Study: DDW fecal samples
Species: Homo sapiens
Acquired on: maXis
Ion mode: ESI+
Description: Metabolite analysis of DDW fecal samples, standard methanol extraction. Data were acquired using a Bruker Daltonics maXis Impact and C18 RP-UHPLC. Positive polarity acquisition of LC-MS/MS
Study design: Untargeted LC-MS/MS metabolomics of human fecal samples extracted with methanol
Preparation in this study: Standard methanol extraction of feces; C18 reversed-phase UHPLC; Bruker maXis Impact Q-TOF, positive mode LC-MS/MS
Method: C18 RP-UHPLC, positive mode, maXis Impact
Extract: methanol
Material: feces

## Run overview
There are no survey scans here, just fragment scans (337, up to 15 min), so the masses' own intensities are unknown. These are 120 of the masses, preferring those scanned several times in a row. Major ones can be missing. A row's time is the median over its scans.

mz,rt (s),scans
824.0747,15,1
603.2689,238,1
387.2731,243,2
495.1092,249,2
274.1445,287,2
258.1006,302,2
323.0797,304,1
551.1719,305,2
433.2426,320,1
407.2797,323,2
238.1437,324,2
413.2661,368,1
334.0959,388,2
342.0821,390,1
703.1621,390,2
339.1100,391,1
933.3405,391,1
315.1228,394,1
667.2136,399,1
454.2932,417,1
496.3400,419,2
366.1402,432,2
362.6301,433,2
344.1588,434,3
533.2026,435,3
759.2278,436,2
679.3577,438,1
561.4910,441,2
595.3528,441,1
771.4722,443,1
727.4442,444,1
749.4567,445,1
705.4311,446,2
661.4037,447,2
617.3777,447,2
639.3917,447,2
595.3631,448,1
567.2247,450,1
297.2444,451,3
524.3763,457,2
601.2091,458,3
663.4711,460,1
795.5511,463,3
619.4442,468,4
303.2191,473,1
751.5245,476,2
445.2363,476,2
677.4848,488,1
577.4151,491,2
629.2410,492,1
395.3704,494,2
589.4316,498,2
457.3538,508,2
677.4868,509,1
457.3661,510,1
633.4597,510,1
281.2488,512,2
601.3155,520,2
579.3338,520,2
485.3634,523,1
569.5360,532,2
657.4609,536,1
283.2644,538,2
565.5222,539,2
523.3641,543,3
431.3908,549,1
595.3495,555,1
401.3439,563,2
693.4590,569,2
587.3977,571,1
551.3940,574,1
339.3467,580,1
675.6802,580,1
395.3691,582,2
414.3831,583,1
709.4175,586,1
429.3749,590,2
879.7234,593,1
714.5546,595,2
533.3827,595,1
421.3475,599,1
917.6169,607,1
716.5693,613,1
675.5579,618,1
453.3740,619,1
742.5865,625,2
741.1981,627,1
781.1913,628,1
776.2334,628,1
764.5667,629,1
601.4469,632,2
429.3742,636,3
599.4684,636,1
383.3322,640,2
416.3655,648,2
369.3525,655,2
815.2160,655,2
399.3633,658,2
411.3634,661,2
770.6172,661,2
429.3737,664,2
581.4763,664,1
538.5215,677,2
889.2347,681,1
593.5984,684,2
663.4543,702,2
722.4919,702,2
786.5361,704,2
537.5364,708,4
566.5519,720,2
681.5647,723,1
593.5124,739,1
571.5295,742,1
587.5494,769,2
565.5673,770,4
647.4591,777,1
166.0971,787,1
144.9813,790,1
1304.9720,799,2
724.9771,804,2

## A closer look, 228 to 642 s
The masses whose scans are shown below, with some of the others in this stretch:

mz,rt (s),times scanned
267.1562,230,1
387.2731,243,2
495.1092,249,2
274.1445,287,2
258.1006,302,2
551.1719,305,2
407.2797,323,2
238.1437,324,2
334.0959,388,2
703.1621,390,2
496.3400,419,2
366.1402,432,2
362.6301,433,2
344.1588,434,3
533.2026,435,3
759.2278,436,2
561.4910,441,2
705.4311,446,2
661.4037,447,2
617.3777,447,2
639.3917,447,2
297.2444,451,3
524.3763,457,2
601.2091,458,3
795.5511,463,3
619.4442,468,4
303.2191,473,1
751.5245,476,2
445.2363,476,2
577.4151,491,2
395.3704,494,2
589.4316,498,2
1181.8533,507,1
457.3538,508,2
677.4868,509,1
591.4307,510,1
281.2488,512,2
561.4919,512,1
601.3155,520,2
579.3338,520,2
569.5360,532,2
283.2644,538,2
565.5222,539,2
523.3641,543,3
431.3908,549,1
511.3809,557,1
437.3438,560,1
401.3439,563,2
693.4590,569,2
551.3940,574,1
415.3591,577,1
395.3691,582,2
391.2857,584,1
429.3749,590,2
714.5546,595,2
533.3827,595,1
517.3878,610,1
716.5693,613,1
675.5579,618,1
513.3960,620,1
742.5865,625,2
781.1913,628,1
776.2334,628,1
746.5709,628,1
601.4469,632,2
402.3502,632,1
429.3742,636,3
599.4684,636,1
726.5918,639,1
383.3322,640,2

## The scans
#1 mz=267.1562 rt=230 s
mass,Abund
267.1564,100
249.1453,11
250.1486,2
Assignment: Precursor loses H2O to 249.1453. Likely formula C13H24O4 ([M+Na]+, ion C13H24NaO4+). Estimated probability 0.76.
Candidates for C13H24O4 [M+Na]+, with the chance of each: 0.26 Brassylic acid, O=C(O)CCCCCCCCCCCC(=O)O | 0.74 something else

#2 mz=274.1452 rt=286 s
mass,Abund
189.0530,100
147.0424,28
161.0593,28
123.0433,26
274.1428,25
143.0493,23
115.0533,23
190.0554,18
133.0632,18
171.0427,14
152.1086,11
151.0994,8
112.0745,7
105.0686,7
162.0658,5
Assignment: Assigned product ions: 189.0530 C11H9O3+, 161.0593 C10H9O2+, 147.0424 C9H7O2+. Tentatively O=C(C=CC=Cc1ccc(O)c(O)c1)N1CCCCC1 (C16H19NO3, [M+H]+). Estimated probability 0.65.
Candidates for C16H19NO3 [M+H]+, with the chance of each: 0.65 O=C(C=CC=Cc1ccc(O)c(O)c1)N1CCCCC1 | 0.03 O=C(C=CC=Cc1cccc(O)c1O)N1CCCCC1 (in silico) | 0.32 something else

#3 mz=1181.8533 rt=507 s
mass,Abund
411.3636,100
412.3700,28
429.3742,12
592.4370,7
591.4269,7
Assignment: Assigned product ions: 429.3742 C29H49O2+, 411.3636 C29H47O+. Ion formula C70H117O14+; adduct and structure open. Estimated probability 0.92. Likely class: Steroids and steroid derivatives.

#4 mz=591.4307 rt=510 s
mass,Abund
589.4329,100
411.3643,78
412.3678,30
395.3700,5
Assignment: Precursor loses C6H12O6 to 411.3643. Peaks explained: 411.3643 C29H47O+, 395.3700 C29H47+. Tentative composition C35H59O7+. Estimated probability 0.72. Likely class: Steroids and steroid derivatives.
Candidates for C35H58O7 [M+H]+, with the chance of each: 0.29 CCC(CCC(C)C1CCC2C3C(=O)C=C4CC(OC5OC(CO)C(O)C(O)C5O)CCC4(C)C3CCC12C)C(C)C | 0.71 something else

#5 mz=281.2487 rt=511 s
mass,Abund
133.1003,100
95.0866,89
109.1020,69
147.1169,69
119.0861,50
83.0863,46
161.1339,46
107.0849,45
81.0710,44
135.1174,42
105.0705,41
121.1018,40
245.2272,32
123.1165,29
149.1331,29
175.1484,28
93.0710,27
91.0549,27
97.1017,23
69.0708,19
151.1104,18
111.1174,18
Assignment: Assigned product ions: 133.1003 C10H13+, 95.0866 C7H11+. Ion formula C18H33O2+; adduct and structure open. Estimated probability 1.00. Likely class: Fatty Acyls.

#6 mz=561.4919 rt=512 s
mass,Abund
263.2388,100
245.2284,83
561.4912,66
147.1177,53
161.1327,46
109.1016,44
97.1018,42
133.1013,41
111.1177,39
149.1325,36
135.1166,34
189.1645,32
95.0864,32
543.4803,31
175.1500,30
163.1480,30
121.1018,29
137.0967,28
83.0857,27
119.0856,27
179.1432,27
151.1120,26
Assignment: Assigned product ions: 263.2388 C18H31O+, 245.2284 C18H29+, 161.1327 C12H17+, 147.1177 C11H15+, 109.1016 C8H13+, 97.1018 C7H13+. Ion formula C36H65O4+; adduct and structure open. Estimated probability 1.00. Likely class: Fatty Acyls.

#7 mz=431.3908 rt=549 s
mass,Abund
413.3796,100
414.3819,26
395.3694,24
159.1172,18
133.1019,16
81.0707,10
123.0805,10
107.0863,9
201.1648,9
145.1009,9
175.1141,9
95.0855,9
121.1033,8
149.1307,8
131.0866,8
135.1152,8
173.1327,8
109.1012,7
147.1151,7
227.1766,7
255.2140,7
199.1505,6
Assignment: Likely formula C29H50O2 ([M+H]+, ion C29H51O2+). Estimated probability 0.85. Likely class: Steroids and steroid derivatives.
Candidates for C29H50O2 [M+H]+, with the chance of each: 0.22 Stigmast-4-ene-3,6-diol, CCC(CCC(C)C1CCC2C3CC(O)C4=CC(O)CCC4(C)C3CCC12C)C(C)C | 0.07 CCC(CCC(C)C1CCC2C3C=CC4(O)CC(O)CCC4(C)C3CCC12C)C(C)C | 0.04 CCC(CCC(C)C1CCC2C3CC4OC45CC(O)CCC5(C)C3CCC12C)C(C)C | 0.03 CC(C)CCCC(C)C1CCC2C3CC=C4C(C)(C)C(O)C(O)CC4(C)C3CCC12C | 0.64 something else

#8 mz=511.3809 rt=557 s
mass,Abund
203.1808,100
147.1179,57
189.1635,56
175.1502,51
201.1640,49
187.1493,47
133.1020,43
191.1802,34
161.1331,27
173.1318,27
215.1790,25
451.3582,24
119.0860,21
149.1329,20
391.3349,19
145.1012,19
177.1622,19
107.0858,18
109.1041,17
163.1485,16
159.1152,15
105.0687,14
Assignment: Fragments: 203.1808 C15H23+, 201.1640 C15H21+, 189.1635 C14H21+, 187.1493 C14H19+, 175.1502 C13H19+, 147.1179 C11H15+. Ion formula C33H51O4+; adduct and structure open. Estimated probability 1.00. Likely class: Prenol lipids.

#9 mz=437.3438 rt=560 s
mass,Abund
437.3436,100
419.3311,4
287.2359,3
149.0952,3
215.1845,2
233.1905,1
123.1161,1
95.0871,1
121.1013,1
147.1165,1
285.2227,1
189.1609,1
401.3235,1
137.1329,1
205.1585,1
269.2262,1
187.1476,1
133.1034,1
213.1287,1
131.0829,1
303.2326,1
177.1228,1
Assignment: Peaks explained: 419.3311 C30H43O+, 287.2359 C20H31O+, 233.1905 C16H25O+, 149.0952 C10H13O+, 123.1161 C9H15+, 95.0871 C7H11+. Ion formula C30H45O2+; adduct and structure open. Estimated probability 0.99. Likely class: Prenol lipids.
Candidates for C30H44O2 [M+H]+, with the chance of each: 0.10 CC1CCC2(C)CCC3(C)C(=CC(=O)C4C5(C)C=CC(=O)C(C)(C)C5CCC43C)C2C1C (in silico) | 0.08 CC1(C)CCC2(C)CCC3(C)C(=CC(=O)C4C5(C)C=CC(=O)C(C)(C)C5CCC43C)C2C1 (in silico) | 0.82 something else

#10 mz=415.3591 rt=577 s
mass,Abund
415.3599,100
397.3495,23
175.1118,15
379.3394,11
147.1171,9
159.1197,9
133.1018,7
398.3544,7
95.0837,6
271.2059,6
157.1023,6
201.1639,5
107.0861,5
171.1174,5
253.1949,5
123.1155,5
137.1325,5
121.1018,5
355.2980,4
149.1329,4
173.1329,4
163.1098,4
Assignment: Peaks explained: 397.3495 C28H45O+, 175.1118 C12H15O+. Likely formula C28H46O2 ([M+H]+, ion C28H47O2+). Estimated probability 0.81. Likely class: Steroids and steroid derivatives.
Candidates for C28H46O2 [M+H]+, with the chance of each: 0.17 CC(C)C(C)CCC(C)C1CCC2C3C(C=O)=C4CC(O)CCC4(C)C3CCC12C | 0.12 7-Ketocampesterol, CC(C)C(C)CCC(C)C1CCC2C3C(=O)C=C4CC(O)CCC4(C)C3CCC12C | 0.03 CCC(CCCC1CCC2C3C(=O)C=C4CC(O)CCC4(C)C3CCC12C)C(C)C | 0.68 something else

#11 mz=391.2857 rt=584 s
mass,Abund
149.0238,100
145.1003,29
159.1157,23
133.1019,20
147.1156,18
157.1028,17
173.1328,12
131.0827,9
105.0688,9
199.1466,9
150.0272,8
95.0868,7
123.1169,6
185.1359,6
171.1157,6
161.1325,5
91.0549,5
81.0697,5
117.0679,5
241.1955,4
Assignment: Fragment formulas: 159.1157 C12H15+, 157.1028 C12H13+, 149.0238 C8H5O3+, 147.1156 C11H15+, 145.1003 C11H13+, 133.1019 C10H13+. Likely formula C24H38O4 ([M+H]+, ion C24H39O4+). Estimated probability 0.93.

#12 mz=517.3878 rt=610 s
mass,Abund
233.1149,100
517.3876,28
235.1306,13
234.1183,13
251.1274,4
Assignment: Likely formula C30H54O5 ([M+Na]+, ion C30H54NaO5+). Estimated probability 0.88.

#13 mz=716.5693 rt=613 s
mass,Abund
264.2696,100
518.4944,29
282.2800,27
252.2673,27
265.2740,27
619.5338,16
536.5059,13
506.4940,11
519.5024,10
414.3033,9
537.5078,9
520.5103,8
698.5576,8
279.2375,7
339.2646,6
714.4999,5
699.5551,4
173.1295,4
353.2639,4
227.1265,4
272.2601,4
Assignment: Assigned product ions: 518.4944 C34H64NO2+, 282.2800 C18H36NO+, 264.2696 C18H34N+, 252.2673 C17H34N+. Likely formula C40H77NO9 ([M+H]+, ion C40H78NO9+). Estimated probability 0.98. Likely class: Sphingolipids.

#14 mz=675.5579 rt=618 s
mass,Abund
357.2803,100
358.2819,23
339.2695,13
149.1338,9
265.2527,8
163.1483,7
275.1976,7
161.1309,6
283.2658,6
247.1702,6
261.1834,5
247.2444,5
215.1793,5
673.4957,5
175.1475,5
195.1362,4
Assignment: Assigned ions: 357.2803 C24H37O2+, 339.2695 C24H35O+. Likely formula C42H74O6 ([M+H]+, ion C42H75O6+). Estimated probability 0.88. Likely class: Steroids and steroid derivatives.
Candidates for C42H74O6 [M+H]+, with the chance of each: 0.08 CCCCCCC(O)CCCCCCCCCCC(=O)OC1CCC2(C)C(CCC3C2CC(O)C2(C)C(C(C)CCC(=O)O)CCC32)C1 (in silico) | 0.06 CCCCCCC(O)CCCCCCCCCCC(=O)OC1CCC2(C)C(C1)CC(O)C1C2CCC2(C)C(C(C)CCC(=O)O)CCC12 (in silico) | 0.86 something else

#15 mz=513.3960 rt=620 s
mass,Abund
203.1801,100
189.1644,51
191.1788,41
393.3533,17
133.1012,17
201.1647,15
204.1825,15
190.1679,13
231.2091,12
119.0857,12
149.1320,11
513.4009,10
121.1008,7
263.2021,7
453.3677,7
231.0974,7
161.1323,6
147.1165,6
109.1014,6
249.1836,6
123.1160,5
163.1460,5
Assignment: Fragments: 203.1801 C15H23+, 189.1644 C14H21+. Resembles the [M+H]+ spectrum of Oleanolic acid 3-acetate (CC(=O)OC1CCC2(C)C(CCC3(C)C2CC=C2C4CC(C)(C)CCC4(C(=O)O)CCC23C)C1(C)C, m/z 499.3782); the precursor differs by +CH2. Ion C33H53O4+, neutral C33H52O4. Likely change: one more CH2 (methylated form or homolog). The link is tentative.

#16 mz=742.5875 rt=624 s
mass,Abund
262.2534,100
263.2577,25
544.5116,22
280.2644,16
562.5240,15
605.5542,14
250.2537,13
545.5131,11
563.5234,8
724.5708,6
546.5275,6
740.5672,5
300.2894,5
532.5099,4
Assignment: Peaks explained: 544.5116 C36H66NO2+, 262.2534 C18H32N+. Likely formula C42H79NO9 ([M+H]+, ion C42H80NO9+). Estimated probability 0.99. Likely class: Sphingolipids.

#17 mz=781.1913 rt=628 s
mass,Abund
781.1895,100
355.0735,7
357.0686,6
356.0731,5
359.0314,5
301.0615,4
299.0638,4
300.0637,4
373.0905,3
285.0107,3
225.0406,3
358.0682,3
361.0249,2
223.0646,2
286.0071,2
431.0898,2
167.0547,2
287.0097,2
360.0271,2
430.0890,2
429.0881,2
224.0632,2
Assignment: Reads as siloxane background ion. A better scan would help confirm this. Estimated probability 0.91.

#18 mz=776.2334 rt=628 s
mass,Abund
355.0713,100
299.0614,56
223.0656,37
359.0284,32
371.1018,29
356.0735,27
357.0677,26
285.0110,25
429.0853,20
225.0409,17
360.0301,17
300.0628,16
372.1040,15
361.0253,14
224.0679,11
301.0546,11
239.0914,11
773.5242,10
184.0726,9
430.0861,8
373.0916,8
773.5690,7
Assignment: Reads as siloxane background ion. Estimated probability 0.95.

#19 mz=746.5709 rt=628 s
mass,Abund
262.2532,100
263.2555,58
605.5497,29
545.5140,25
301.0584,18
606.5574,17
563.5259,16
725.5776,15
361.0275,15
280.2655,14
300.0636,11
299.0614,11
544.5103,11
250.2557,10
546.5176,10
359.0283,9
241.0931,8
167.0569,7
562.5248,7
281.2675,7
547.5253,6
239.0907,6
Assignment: Precursor loses C2H8NO4P to 605.5497. Likely formula C41H80NO8P ([M+H]+, ion C41H81NO8P+). Estimated probability 0.76. Likely class: Glycerophospholipids.

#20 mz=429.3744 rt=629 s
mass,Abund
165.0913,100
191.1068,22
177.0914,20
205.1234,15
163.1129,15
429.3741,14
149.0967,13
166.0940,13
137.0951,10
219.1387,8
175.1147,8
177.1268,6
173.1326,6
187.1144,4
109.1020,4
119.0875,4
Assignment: Ion formula C29H49O2+; adduct and structure open. Estimated probability 0.98. Likely class: Prenol lipids.
Candidates for C29H48O2 [M+H]+, with the chance of each: 0.26 Cc1c(C)c2c(c(C)c1O)CCC(C)(C=CCC(C)CCCC(C)CCCC(C)C)O2 | 0.74 something else

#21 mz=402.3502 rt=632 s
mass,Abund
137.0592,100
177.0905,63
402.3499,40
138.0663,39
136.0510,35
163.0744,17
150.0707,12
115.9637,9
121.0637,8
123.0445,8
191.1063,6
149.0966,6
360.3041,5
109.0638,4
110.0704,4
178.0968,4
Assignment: Candidate ion formulas, none certain: C25H44N3O+, score 0.60. If right, neutral C25H43N3O, [M+H]+. Under C25H44N3O+: fragments: 138.0663 C6H8N3O+, 136.0510 C6H6N3O+.

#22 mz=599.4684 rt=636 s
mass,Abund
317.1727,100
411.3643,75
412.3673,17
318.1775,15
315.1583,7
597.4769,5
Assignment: Fragment formulas: 411.3643 C29H47O+, 317.1727 C19H25O4+, 315.1583 C19H23O4+. Likely formula C38H62O5 ([M+H]+, ion C38H63O5+). Estimated probability 0.72.
Candidates for C38H62O5 [M+H]+, with the chance of each: 0.15 CCC(CCC(C)C1CCC2C3C(=O)C=C4CC(OC(=O)CCCCCCCC(=O)O)CCC4(C)C3CCC12C)C(C)C (in silico) | 0.85 something else

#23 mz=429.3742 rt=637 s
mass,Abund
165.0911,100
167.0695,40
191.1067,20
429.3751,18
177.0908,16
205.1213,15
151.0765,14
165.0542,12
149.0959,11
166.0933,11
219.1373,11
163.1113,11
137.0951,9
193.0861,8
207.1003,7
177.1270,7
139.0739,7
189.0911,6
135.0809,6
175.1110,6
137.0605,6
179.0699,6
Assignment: Fragment formulas: 205.1213 C13H17O2+, 191.1067 C12H15O2+, 177.0908 C11H13O2+, 165.0911 C10H13O2+, 151.0765 C9H11O2+, 149.0959 C10H13O+. Tentative composition C29H49O2+. Estimated probability 0.58.

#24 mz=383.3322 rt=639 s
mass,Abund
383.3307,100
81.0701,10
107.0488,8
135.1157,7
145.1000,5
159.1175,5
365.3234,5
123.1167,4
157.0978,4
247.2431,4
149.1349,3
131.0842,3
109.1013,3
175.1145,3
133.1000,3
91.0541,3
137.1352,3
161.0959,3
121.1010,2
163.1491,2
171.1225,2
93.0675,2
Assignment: Assigned product ions: 135.1157 C10H15+, 107.0488 C7H7O+, 81.0701 C6H9+. Ion formula C27H43O+; adduct and structure open. Estimated probability 1.00.
Candidates, with the chance of each: 0.26 Cholest-4,6-Dien-3-One, CC(C)CCCC(C)C1CCC2C3C=CC4=CC(=O)CCC4(C)C3CCC12C as [M+H]+ | 0.16 3,5-cholestadien-7-one, CC(C)CCCC(C)C1CCC2C3C(=O)C=C4C=CCCC4(C)C3CCC12C as [M+H]+ | 0.06 alfacalcidol, C=C1C(=CC=C2CCCC3(C)C2CCC3C(C)CCCC(C)C)CC(O)CC1O as [M+H-H2O]+ | 0.05 C=C1C=CC(O)CC1=CC=C1CCCC2(C)C1CCC2C(C)CCCC(C)C as [M+H]+ (in silico) | 0.47 something else

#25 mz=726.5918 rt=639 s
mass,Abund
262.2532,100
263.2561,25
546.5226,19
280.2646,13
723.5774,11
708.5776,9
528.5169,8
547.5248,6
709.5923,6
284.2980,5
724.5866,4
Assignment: Precursor loses C6H12O6 to 546.5226. Fragments: 708.5776 C42H78NO7+, 546.5226 C36H68NO2+, 528.5169 C36H66NO+, 284.2980 C18H38NO+, 280.2646 C18H34NO+, 262.2532 C18H32N+. A weak lead: HexCer 36:2;O2, C42H79NO8, [M+H]+. Estimated probability 0.64.

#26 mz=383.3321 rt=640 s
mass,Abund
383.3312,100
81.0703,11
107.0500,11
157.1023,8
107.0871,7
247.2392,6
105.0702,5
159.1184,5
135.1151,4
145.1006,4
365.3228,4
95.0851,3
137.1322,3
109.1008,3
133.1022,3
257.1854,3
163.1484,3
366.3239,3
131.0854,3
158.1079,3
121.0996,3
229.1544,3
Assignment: Fragment formulas: 157.1023 C12H13+, 107.0871 C8H11+, 107.0500 C7H7O+, 81.0703 C6H9+. Ion formula C27H43O+; adduct and structure open. Estimated probability 1.00.
Candidates, with the chance of each: 0.25 alfacalcidol, C=C1C(=CC=C2CCCC3(C)C2CCC3C(C)CCCC(C)C)CC(O)CC1O as [M+H-H2O]+ | 0.10 CC(C)CCCC(C)C1CCC2C3=CC=C4CC(O)C=CC4(C)C3CCC21C as [M+H]+ | 0.09 3,5-cholestadien-7-one, CC(C)CCCC(C)C1CCC2C3C(=O)C=C4C=CCCC4(C)C3CCC12C as [M+H]+ | 0.03 C=C1CCC(O)CC1=CC(O)=C1CCCC2(C)C1CCC2C(C)CCCC(C)C as [M+H-H2O]+ | 0.53 something else

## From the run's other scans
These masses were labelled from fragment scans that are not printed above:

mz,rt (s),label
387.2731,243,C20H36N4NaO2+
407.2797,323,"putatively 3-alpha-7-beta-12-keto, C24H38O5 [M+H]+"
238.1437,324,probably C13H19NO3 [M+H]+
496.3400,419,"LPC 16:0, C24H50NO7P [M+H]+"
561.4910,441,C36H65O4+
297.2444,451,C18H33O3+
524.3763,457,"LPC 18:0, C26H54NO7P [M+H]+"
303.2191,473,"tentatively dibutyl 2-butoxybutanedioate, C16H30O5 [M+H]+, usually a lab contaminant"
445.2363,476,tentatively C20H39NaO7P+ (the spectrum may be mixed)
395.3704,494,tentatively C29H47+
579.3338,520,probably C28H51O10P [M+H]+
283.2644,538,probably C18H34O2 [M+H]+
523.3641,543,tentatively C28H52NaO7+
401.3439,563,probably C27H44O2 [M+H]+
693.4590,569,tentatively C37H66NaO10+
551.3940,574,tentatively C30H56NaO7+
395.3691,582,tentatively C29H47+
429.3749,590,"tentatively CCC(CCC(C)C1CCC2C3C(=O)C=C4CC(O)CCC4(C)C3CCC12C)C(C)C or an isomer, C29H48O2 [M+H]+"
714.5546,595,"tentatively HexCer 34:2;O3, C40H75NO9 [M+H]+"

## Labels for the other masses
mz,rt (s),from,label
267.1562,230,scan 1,probably C13H24O4 [M+Na]+
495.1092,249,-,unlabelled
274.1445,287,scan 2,"tentatively O=C(C=CC=Cc1ccc(O)c(O)c1)N1CCCCC1, C16H19NO3 [M+H]+"
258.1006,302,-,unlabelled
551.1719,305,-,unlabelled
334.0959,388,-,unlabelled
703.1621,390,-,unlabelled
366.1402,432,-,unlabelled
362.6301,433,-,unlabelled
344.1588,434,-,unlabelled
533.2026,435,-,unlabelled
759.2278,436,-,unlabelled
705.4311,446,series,"probably an ethoxylated polymer, one of a series with steps of C2H4O"
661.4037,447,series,"probably an ethoxylated polymer, one of a series with steps of C2H4O"
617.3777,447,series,"probably an ethoxylated polymer, one of a series with steps of C2H4O"
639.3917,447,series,"probably an ethoxylated polymer, one of a series with steps of C2H4O"
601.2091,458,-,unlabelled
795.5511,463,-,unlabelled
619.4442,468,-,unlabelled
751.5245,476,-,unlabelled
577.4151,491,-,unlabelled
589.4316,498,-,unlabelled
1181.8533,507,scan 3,C70H117O14+
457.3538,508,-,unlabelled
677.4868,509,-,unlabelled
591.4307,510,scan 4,tentatively C35H59O7+
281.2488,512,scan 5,C18H33O2+
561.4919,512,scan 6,C36H65O4+
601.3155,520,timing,probably [M+Na]+ of the molecule that gives 579.3338 (C28H51O10P)
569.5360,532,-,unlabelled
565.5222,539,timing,probably [2M+H]+ of the molecule that gives 283.2644 (C18H34O2)
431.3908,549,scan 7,probably C29H50O2 [M+H]+
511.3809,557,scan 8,C33H51O4+
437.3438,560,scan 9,C30H45O2+
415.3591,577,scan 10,probably C28H46O2 [M+H]+
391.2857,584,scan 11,probably C24H38O4 [M+H]+
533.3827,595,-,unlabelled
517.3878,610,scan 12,probably C30H54O5 [M+Na]+
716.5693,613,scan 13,probably C40H77NO9 [M+H]+
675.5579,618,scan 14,probably C42H74O6 [M+H]+
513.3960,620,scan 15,probably C33H52O4 [M+H]+
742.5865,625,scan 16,probably C42H79NO9 [M+H]+
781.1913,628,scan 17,probably a siloxane background ion
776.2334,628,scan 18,probably a siloxane background ion
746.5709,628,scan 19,probably C41H80NO8P [M+H]+
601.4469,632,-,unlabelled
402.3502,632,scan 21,unlabelled
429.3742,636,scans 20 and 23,C29H49O2+
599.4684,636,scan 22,probably C38H62O5 [M+H]+
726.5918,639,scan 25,"tentatively HexCer 36:2;O2, C42H79NO8 [M+H]+"
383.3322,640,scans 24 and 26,C27H43O+

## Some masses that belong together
- At 520 s, 2 masses probably come from one molecule, C28H51O10P: 579.3338 [M+H]+ and 601.3155 [M+Na]+.
- At 538 s, 2 masses probably come from one molecule, C18H34O2: 283.2644 [M+H]+ and 565.5222 [2M+H]+.